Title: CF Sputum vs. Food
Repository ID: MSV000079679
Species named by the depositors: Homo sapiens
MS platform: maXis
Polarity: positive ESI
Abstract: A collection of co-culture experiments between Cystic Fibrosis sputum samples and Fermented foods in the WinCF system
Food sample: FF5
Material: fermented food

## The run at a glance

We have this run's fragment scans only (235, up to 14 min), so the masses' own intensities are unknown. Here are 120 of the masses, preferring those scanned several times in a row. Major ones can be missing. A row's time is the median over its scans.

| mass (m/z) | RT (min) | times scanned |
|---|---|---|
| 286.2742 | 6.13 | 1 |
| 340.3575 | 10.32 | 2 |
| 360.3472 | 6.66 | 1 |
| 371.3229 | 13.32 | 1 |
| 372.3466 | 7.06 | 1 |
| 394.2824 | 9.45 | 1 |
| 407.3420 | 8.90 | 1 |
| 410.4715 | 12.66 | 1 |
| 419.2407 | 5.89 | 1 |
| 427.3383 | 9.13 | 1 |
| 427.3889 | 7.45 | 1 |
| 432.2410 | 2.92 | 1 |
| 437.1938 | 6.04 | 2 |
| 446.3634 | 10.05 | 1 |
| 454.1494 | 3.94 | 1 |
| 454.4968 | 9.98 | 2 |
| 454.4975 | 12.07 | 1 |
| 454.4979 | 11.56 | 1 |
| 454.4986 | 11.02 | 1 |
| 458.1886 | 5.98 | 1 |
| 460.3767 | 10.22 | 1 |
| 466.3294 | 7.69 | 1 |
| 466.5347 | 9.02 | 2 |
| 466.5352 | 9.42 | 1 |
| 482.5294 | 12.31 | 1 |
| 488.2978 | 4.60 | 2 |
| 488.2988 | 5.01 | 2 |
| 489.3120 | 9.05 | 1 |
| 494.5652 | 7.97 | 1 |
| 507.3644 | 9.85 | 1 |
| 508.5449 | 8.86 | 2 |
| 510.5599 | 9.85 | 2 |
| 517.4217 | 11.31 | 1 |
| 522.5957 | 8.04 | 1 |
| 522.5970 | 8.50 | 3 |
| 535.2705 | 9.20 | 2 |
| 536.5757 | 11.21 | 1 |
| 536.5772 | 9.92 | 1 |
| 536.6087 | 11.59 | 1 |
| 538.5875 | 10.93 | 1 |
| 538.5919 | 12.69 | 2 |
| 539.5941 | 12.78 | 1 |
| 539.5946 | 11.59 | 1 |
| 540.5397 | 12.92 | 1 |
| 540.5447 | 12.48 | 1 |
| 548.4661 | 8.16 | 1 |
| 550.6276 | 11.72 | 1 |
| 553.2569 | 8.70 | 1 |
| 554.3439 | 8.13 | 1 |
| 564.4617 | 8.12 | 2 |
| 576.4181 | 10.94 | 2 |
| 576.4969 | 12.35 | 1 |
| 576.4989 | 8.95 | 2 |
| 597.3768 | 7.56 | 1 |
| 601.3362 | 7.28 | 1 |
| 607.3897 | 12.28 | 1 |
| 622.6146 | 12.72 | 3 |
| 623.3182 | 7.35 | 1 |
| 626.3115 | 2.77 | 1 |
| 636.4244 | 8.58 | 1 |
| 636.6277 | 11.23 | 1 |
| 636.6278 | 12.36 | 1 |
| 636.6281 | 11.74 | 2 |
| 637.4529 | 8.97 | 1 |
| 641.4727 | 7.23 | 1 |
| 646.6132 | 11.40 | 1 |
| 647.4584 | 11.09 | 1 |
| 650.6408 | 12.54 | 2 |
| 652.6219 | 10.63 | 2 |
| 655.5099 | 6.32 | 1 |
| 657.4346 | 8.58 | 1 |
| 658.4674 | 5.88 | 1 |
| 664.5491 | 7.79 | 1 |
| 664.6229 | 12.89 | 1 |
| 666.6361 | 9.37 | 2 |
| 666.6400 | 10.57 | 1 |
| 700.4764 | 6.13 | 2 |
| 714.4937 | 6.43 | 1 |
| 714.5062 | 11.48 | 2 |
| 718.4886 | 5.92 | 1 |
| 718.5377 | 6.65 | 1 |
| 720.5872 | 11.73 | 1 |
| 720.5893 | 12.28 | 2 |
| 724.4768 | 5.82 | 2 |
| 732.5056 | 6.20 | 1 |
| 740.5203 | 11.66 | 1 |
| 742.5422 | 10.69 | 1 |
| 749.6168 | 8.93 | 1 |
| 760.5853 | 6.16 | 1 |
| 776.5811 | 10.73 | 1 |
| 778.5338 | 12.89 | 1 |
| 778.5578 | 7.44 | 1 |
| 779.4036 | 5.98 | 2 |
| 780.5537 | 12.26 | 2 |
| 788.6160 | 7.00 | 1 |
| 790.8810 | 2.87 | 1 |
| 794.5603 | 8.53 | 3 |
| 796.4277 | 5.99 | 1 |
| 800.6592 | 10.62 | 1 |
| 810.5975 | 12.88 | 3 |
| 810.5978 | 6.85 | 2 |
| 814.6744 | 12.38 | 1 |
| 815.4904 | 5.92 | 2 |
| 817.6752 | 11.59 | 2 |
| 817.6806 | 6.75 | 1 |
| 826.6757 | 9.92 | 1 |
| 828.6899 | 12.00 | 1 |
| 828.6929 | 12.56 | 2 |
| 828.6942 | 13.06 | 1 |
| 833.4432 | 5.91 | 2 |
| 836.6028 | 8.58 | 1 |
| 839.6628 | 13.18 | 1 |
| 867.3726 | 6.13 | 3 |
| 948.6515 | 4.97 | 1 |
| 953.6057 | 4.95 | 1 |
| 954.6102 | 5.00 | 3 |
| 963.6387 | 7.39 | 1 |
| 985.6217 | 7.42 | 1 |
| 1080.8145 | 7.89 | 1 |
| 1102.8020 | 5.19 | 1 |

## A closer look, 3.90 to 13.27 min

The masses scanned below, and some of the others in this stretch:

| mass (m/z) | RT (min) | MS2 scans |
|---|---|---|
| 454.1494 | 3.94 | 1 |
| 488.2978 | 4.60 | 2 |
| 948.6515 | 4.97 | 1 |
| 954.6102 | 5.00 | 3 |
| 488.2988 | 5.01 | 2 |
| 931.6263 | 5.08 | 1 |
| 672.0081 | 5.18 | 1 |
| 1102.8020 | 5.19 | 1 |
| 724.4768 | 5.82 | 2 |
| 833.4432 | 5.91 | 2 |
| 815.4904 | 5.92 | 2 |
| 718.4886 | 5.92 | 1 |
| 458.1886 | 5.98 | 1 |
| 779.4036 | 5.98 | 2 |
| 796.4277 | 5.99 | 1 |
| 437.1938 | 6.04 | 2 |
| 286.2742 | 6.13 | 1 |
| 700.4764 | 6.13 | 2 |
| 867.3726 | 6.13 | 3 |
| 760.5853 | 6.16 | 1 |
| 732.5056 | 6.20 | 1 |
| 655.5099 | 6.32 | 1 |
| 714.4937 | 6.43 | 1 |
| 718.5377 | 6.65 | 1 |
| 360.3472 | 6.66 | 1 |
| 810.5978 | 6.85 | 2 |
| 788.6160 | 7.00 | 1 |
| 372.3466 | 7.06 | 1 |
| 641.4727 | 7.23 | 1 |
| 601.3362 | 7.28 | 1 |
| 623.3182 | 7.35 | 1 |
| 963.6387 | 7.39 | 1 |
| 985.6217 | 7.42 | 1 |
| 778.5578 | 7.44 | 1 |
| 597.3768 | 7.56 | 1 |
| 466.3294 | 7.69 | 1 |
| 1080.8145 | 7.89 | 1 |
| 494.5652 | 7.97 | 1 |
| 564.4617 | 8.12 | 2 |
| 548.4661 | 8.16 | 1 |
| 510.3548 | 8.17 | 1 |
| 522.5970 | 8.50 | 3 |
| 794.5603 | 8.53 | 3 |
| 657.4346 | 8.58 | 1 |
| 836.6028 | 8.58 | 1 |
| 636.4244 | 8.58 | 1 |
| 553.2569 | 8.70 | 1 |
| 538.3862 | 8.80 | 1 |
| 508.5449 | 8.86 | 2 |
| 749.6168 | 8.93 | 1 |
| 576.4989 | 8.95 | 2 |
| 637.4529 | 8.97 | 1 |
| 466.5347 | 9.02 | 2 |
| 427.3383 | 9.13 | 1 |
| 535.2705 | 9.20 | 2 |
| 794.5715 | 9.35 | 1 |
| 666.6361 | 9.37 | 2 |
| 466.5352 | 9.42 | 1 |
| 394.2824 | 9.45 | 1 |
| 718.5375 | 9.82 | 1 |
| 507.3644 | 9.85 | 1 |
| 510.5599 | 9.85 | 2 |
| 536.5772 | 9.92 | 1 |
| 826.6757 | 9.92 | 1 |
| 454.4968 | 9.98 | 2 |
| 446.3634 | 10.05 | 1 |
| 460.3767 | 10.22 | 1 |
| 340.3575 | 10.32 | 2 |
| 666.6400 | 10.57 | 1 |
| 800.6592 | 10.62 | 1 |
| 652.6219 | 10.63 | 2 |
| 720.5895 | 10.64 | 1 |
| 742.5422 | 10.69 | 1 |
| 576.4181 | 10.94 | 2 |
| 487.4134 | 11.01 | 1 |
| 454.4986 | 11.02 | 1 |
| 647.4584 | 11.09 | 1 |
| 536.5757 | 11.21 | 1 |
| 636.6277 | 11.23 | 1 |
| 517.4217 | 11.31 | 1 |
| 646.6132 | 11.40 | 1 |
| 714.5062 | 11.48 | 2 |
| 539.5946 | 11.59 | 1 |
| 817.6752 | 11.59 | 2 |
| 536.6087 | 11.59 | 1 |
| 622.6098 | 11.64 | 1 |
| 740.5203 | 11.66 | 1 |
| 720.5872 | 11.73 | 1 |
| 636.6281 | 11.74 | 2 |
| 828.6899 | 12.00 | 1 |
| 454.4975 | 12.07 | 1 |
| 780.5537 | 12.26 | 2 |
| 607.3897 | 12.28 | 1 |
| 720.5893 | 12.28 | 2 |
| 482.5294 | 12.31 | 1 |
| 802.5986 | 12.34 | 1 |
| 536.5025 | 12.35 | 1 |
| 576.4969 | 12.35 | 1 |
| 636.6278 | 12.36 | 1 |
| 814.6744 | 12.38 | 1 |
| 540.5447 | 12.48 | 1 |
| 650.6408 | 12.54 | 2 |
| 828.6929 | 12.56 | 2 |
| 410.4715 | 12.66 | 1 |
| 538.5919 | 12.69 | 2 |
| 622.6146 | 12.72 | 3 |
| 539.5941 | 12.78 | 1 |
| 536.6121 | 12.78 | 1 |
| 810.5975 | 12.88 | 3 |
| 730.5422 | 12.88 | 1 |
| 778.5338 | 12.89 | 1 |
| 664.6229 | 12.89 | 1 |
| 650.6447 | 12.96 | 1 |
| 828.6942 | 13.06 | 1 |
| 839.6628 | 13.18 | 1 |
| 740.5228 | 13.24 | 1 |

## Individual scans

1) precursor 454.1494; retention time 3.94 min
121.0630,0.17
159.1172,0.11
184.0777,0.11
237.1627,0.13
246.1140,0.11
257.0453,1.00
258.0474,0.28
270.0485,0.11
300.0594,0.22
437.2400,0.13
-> Low-mass fragments fit 159.1172 C12H15+.

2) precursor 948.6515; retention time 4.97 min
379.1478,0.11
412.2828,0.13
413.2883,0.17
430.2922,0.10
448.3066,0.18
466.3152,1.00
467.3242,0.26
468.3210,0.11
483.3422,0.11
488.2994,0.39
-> Ion formula C52H90N3O12+; adduct and structure open. This ion alone may not settle the call. (p = 0.96)

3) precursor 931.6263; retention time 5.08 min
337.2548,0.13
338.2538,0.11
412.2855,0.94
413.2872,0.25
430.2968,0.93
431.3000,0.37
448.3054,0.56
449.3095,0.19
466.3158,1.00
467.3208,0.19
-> Ion formula C52H87N2O12+; adduct and structure open. (p = 1.00)

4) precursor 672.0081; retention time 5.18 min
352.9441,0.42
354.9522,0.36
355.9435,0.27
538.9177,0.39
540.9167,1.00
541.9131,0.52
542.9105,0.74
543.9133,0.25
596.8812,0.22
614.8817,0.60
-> Likely inorganic or metal-containing ion. (p = 0.65)

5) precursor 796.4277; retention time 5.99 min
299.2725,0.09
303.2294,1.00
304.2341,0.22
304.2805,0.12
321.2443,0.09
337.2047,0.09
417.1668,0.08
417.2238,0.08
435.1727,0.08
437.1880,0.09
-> Best ion formula, uncertain: C45H58N5O8+. (p = 0.61)

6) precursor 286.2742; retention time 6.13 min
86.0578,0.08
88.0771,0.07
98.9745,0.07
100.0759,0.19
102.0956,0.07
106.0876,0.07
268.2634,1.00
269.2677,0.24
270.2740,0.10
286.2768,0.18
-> Ion formula C17H36NO2+; adduct and structure open. (p = 0.99)

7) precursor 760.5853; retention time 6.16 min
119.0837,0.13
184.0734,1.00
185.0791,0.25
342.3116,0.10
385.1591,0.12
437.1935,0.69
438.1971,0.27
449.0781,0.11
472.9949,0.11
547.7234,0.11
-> Lipid: PC 34:1 (C42H82NO8P, [M+H]+). Sum composition; the individual chains are not resolved.

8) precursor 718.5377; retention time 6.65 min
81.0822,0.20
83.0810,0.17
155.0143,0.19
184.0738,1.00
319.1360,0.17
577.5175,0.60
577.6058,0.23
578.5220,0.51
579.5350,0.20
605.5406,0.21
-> Ion formula C39H77NO8P+; adduct and structure open. (p = 0.99)

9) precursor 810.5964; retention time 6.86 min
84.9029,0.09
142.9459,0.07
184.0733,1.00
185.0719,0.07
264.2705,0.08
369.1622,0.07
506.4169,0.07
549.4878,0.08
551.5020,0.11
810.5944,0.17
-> Lipid: PC 38:4 (C46H84NO8P, [M+H]+).

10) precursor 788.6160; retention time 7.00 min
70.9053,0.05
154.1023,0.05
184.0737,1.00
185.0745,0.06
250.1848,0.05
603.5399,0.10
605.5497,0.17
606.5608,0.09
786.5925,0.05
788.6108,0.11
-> [M+H]+ of PC 36:1, C44H86NO8P (rule-based lipid annotation).

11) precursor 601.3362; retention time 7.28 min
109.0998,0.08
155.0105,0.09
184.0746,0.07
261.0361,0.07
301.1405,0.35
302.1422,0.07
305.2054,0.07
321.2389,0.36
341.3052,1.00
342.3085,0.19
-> Likely the lipid LPI 18:0 (C27H53O12P, [M+H]+). (p = 0.74)

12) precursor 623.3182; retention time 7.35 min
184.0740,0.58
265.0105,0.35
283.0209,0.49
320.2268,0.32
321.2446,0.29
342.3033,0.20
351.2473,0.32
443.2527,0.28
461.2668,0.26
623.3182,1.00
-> Elutes with scan 11, and the two masses fit one molecule, C27H53O12P, as [M+H]+ there and [M+Na]+ here. From this scan alone: Mass differences fit C6H10O5 to 461.2668.

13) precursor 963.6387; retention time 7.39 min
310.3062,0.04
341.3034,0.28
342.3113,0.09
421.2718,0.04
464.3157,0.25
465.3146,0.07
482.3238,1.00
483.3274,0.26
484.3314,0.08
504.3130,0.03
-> Ion formula C46H97N2O14P2+; adduct and structure open. (p = 0.95) Class: Glycerophospholipids.

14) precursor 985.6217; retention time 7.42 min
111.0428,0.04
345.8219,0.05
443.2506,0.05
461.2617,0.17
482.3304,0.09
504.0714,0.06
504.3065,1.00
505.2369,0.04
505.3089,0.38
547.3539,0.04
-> Tentatively the lipid LPE 18:0 (C23H48NO7P, [2M+Na]+). This ion alone may not settle the call. (p = 0.62)

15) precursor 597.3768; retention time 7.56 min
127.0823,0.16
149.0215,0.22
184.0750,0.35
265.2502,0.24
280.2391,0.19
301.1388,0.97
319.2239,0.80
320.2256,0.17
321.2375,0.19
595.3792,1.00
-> Unassigned.

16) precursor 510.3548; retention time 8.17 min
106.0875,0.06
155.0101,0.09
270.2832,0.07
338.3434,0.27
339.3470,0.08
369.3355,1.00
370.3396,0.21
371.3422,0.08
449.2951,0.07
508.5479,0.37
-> Ion formula C25H53NO7P+; adduct and structure open. (p = 0.98) Class: Glycerophospholipids.

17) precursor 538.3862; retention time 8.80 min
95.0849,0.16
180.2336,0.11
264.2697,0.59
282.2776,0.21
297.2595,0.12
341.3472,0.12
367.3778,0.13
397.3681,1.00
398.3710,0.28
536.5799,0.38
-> Ion formula C27H57NO7P+; adduct and structure open. (p = 0.91) Class: Glycerophospholipids.

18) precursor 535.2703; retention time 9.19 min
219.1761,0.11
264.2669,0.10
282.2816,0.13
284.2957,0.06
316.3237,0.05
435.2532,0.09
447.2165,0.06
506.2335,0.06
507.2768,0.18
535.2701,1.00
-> Mass differences fit CO to 507.2768.

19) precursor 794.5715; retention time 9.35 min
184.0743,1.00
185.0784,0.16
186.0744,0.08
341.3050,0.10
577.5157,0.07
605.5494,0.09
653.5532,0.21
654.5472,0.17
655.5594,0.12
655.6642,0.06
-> Ion formula C45H81NO8P+; adduct and structure open. (p = 0.98)

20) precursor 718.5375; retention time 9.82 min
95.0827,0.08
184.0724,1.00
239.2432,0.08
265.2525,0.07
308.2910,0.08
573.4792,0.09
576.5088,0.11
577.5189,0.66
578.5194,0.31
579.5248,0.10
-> Ion formula C39H77NO8P+; adduct and structure open. (p = 1.00)

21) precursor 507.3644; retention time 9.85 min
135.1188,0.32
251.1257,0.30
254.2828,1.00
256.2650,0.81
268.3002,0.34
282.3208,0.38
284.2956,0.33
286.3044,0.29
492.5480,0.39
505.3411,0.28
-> Not annotated.

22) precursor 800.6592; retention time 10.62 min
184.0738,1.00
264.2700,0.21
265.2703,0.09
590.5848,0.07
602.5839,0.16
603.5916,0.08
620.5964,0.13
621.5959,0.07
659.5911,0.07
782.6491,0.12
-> Mass differences fit H2O to 782.6491, C6H12O6 to 620.5964.

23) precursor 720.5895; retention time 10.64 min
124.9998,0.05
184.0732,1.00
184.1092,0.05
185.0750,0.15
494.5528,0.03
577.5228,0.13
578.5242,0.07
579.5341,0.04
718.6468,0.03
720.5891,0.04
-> [M+H]+ of PC O-32:0, C40H82NO7P (rule-based lipid annotation). Sum composition; the individual chains are not resolved.

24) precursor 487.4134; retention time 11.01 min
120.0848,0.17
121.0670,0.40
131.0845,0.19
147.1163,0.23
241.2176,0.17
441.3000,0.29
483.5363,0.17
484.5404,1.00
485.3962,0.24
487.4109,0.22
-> Low-mass fragments fit 147.1163 C11H15+.

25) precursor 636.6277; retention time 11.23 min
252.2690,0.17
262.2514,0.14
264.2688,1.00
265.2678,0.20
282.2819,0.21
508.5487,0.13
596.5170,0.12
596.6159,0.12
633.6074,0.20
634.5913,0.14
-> ceramide; Cer 18:1;O2/23:0; C41H81NO3; [M+H]+. Double-bond positions are not determined.

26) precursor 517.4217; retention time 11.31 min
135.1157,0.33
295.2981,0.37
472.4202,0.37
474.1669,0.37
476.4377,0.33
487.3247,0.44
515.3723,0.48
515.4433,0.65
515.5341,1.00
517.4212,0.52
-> Not annotated.

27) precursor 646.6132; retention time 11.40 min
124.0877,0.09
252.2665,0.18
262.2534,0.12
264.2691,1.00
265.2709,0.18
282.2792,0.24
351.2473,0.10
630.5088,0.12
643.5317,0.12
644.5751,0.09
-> Level 3: Cer 18:1;O2/24:2 | C42H79NO3 | [M+H]+. Double-bond positions are not determined.

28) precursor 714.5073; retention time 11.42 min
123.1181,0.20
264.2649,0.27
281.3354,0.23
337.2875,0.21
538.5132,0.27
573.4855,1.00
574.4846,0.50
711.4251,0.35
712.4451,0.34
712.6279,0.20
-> Fragments are those of a phosphatidylethanolamine. Mass fits PE 34:3, C39H72NO8P, as [M+H]+. Only the total of carbons and double bonds is known.

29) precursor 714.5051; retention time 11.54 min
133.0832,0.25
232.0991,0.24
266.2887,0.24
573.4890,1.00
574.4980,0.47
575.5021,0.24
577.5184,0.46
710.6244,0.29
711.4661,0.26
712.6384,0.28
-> PE 34:3, C39H72NO8P, [M+H]+; phosphatidylethanolamine by its class-specific fragments. Sum composition; the individual chains are not resolved.

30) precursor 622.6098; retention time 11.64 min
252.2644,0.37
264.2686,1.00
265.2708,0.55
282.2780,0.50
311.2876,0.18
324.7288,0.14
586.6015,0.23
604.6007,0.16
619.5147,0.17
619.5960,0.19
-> Cer 18:1;O2/22:0, C40H79NO3, [M+H]+; ceramide by its class-specific fragments.

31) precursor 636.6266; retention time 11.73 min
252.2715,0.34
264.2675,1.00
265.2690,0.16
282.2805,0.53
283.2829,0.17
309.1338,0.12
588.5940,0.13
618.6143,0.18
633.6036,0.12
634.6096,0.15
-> Lipid: Cer 18:1;O2/23:0 (C41H81NO3, [M+H]+).

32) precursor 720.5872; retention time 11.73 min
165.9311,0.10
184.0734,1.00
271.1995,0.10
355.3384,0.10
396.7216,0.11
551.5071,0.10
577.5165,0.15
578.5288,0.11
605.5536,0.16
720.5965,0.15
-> Level 3: PC O-32:0 | C40H82NO7P | [M+H]+.

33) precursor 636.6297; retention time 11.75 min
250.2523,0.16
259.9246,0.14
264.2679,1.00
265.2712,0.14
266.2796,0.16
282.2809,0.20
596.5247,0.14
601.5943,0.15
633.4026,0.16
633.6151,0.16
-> ceramide; Cer 18:1;O2/23:0; C41H81NO3; [M+H]+. Double-bond positions are not determined.

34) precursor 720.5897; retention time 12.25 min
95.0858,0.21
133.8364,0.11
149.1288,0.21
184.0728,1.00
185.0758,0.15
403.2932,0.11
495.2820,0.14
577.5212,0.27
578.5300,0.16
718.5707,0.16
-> Level 3: PC O-32:0 | C40H82NO7P | [M+H]+.

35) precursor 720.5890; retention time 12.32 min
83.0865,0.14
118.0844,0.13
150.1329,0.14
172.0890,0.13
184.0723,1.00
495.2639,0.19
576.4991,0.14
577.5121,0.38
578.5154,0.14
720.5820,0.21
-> ether phosphatidylcholine; PC O-32:0; C40H82NO7P; [M+H]+. Only the total of carbons and double bonds is known.

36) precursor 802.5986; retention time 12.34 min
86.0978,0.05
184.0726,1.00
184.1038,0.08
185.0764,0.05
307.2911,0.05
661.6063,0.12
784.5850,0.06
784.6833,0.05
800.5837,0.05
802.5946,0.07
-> Likely the lipid PC 36:2;O (C44H84NO9P, [M+H]+). (p = 0.74)

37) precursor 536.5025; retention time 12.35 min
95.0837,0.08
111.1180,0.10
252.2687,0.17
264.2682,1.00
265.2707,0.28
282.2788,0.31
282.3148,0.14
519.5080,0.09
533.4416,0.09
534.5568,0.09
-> Level 3: Cer 18:1;O2/16:1 | C34H65NO3 | [M+H]+. Double-bond positions are not determined.

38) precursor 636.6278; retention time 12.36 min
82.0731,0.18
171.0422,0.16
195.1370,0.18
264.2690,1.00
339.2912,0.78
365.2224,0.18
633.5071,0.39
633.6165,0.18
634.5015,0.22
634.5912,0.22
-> Tentatively the lipid Cer 41:1;O2 (C41H81NO3, [M+H]+). Much of the strong signal is not assigned to this ion.

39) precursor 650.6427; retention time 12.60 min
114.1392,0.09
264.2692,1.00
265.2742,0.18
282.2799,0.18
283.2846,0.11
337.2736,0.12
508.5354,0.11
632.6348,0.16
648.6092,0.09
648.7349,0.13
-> [M+H]+ of Cer 18:1;O2/24:0, C42H83NO3 (rule-based lipid annotation). Double-bond positions are not determined.

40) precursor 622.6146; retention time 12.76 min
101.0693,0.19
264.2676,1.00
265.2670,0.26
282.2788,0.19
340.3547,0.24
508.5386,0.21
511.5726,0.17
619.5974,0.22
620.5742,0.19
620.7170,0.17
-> ceramide; Cer 18:1;O2/22:0; C40H79NO3; [M+H]+. Double-bond positions are not determined.

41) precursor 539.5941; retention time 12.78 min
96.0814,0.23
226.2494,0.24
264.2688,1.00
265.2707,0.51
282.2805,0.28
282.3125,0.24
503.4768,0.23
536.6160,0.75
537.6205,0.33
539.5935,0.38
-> Low-mass fragments fit 96.0814 C6H10N+.

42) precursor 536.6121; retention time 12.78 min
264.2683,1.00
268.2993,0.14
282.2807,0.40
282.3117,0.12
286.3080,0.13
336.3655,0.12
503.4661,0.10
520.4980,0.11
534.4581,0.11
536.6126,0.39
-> Best ion formula, uncertain: C37H78N+.

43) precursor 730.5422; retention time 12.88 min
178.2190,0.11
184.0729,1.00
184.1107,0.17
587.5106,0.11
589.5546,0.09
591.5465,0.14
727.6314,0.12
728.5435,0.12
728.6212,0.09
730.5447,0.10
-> [M+H]+ of PC 32:2, C40H76NO8P (rule-based lipid annotation).

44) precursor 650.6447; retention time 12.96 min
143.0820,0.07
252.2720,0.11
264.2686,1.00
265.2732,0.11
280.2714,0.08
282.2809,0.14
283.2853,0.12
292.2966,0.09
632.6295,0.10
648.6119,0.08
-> Level 3: Cer 18:1;O2/24:0 | C42H83NO3 | [M+H]+.

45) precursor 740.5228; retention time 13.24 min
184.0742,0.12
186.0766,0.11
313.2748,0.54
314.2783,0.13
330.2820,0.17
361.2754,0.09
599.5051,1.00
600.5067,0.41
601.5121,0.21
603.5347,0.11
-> Ion formula C41H75NO8P+; adduct and structure open. (p = 1.00) Class: Glycerophospholipids.

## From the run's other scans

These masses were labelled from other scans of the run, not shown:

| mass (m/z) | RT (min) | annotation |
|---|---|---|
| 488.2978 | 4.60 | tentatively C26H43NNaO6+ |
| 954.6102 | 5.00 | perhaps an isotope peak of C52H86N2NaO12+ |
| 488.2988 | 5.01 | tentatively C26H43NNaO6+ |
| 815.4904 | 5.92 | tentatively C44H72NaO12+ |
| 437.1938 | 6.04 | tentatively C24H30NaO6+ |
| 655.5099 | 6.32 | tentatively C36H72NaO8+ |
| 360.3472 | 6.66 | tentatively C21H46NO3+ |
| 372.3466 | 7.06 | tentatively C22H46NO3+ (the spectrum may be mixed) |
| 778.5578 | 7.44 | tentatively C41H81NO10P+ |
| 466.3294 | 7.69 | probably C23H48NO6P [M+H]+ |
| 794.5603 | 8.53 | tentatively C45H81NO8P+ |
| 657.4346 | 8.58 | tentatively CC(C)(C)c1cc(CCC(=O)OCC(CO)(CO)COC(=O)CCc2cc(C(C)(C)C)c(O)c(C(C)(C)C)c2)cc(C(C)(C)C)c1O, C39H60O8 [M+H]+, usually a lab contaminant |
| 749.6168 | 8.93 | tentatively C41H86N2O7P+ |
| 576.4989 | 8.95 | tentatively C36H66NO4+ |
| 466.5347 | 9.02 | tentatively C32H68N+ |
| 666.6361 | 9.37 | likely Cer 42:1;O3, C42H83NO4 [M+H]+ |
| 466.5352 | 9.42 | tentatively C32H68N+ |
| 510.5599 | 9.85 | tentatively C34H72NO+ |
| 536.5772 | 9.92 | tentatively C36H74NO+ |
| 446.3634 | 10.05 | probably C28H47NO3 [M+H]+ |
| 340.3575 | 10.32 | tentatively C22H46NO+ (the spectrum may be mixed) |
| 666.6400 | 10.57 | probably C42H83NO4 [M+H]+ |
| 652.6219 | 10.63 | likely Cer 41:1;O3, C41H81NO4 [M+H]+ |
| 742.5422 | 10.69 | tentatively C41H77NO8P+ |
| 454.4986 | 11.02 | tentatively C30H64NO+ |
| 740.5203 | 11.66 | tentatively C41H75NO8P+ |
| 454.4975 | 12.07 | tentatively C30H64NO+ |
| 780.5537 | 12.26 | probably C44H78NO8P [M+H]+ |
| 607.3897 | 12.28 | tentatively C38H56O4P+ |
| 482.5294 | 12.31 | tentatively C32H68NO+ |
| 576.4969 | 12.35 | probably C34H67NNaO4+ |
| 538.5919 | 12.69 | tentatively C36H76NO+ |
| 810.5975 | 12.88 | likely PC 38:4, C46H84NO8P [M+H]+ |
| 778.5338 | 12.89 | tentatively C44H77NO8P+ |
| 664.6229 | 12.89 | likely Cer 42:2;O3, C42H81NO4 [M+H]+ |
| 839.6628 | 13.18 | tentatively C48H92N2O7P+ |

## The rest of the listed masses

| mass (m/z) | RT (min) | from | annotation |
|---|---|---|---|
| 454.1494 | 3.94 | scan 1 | unlabelled |
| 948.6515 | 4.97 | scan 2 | probably C52H90N3O12+ |
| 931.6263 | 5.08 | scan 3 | C52H87N2O12+ |
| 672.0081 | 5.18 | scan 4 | probably an inorganic or metal-containing ion |
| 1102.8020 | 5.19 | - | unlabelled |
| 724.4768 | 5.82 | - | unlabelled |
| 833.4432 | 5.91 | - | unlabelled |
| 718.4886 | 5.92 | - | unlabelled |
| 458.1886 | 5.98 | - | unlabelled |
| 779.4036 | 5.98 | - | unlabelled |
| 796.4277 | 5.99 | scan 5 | tentatively C45H58N5O8+ |
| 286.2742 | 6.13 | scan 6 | C17H36NO2+ |
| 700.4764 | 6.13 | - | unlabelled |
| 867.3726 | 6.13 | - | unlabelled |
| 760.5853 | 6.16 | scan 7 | PC 34:1, C42H82NO8P [M+H]+ |
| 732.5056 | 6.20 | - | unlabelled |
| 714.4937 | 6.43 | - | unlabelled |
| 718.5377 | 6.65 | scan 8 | C39H77NO8P+ |
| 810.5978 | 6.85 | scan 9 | PC 38:4, C46H84NO8P [M+H]+ |
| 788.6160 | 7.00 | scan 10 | PC 36:1, C44H86NO8P [M+H]+ |
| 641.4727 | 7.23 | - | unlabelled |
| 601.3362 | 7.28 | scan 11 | likely LPI 18:0, C27H53O12P [M+H]+ |
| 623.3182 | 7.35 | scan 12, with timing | probably [M+Na]+ of the molecule that gives 601.3362 (likely LPI 18:0) |
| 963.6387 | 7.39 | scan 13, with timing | probably [2M+H]+ of the molecule that gives 985.6217 (tentatively LPE 18:0) |
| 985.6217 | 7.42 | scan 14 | tentatively LPE 18:0, C23H48NO7P [2M+Na]+ |
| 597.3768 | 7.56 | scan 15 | unlabelled |
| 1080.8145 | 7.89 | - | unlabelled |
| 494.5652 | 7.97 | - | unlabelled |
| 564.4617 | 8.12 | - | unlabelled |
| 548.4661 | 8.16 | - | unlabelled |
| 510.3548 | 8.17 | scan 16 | C25H53NO7P+ |
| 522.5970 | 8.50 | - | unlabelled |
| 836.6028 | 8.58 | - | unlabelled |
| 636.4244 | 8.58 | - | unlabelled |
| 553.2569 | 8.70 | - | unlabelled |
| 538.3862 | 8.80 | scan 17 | C27H57NO7P+ |
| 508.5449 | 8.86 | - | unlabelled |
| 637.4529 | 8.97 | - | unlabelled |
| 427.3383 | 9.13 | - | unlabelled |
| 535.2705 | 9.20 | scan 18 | unlabelled |
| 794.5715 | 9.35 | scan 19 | C45H81NO8P+ |
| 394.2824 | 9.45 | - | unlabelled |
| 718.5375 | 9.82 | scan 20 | C39H77NO8P+ |
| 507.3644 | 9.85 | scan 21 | unlabelled |
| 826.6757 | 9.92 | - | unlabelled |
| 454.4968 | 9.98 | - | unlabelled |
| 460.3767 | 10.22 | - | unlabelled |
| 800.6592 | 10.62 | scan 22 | unlabelled |
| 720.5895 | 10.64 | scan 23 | PC O-32:0, C40H82NO7P [M+H]+ |
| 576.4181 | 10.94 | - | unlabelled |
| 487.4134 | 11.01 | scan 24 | unlabelled |
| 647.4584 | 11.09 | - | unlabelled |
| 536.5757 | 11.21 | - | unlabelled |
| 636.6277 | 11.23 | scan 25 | Cer 18:1;O2/23:0, C41H81NO3 [M+H]+ |
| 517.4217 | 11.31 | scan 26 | unlabelled |
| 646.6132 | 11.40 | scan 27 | Cer 18:1;O2/24:2, C42H79NO3 [M+H]+ |
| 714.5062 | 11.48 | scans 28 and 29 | PE 34:3, C39H72NO8P [M+H]+ |
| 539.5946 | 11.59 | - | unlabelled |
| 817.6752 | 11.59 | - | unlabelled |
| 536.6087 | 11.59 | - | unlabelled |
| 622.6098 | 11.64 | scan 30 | Cer 18:1;O2/22:0, C40H79NO3 [M+H]+ |
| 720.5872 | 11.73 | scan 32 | PC O-32:0, C40H82NO7P [M+H]+ |
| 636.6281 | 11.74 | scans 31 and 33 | Cer 18:1;O2/23:0, C41H81NO3 [M+H]+ |
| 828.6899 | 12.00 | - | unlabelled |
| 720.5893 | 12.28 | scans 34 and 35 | PC O-32:0, C40H82NO7P [M+H]+ |
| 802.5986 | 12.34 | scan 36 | likely PC 36:2;O, C44H84NO9P [M+H]+ |
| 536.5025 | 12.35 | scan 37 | Cer 18:1;O2/16:1, C34H65NO3 [M+H]+ |
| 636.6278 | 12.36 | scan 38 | tentatively Cer 41:1;O2, C41H81NO3 [M+H]+ (the spectrum may be mixed) |
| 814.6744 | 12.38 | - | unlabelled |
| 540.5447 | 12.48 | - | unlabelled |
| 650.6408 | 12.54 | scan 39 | Cer 18:1;O2/24:0, C42H83NO3 [M+H]+ |
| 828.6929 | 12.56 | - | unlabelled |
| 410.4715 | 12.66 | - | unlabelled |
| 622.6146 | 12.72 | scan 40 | Cer 18:1;O2/22:0, C40H79NO3 [M+H]+ |
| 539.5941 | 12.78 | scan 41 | unlabelled |
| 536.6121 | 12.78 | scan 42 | tentatively C37H78N+ |
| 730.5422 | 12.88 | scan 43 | PC 32:2, C40H76NO8P [M+H]+ |
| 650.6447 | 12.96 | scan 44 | Cer 18:1;O2/24:0, C42H83NO3 [M+H]+ |
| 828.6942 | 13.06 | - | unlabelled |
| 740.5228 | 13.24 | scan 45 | C41H75NO8P+ |

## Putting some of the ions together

- At 7.28 min, 2 masses probably come from one molecule, likely LPI 18:0 (C27H53O12P): 601.3362 [M+H]+ and 623.3182 [M+Na]+.
- At 7.42 min, 2 masses probably come from one molecule, tentatively LPE 18:0 (C23H48NO7P): 985.6217 [2M+Na]+ and 963.6387 [2M+H]+.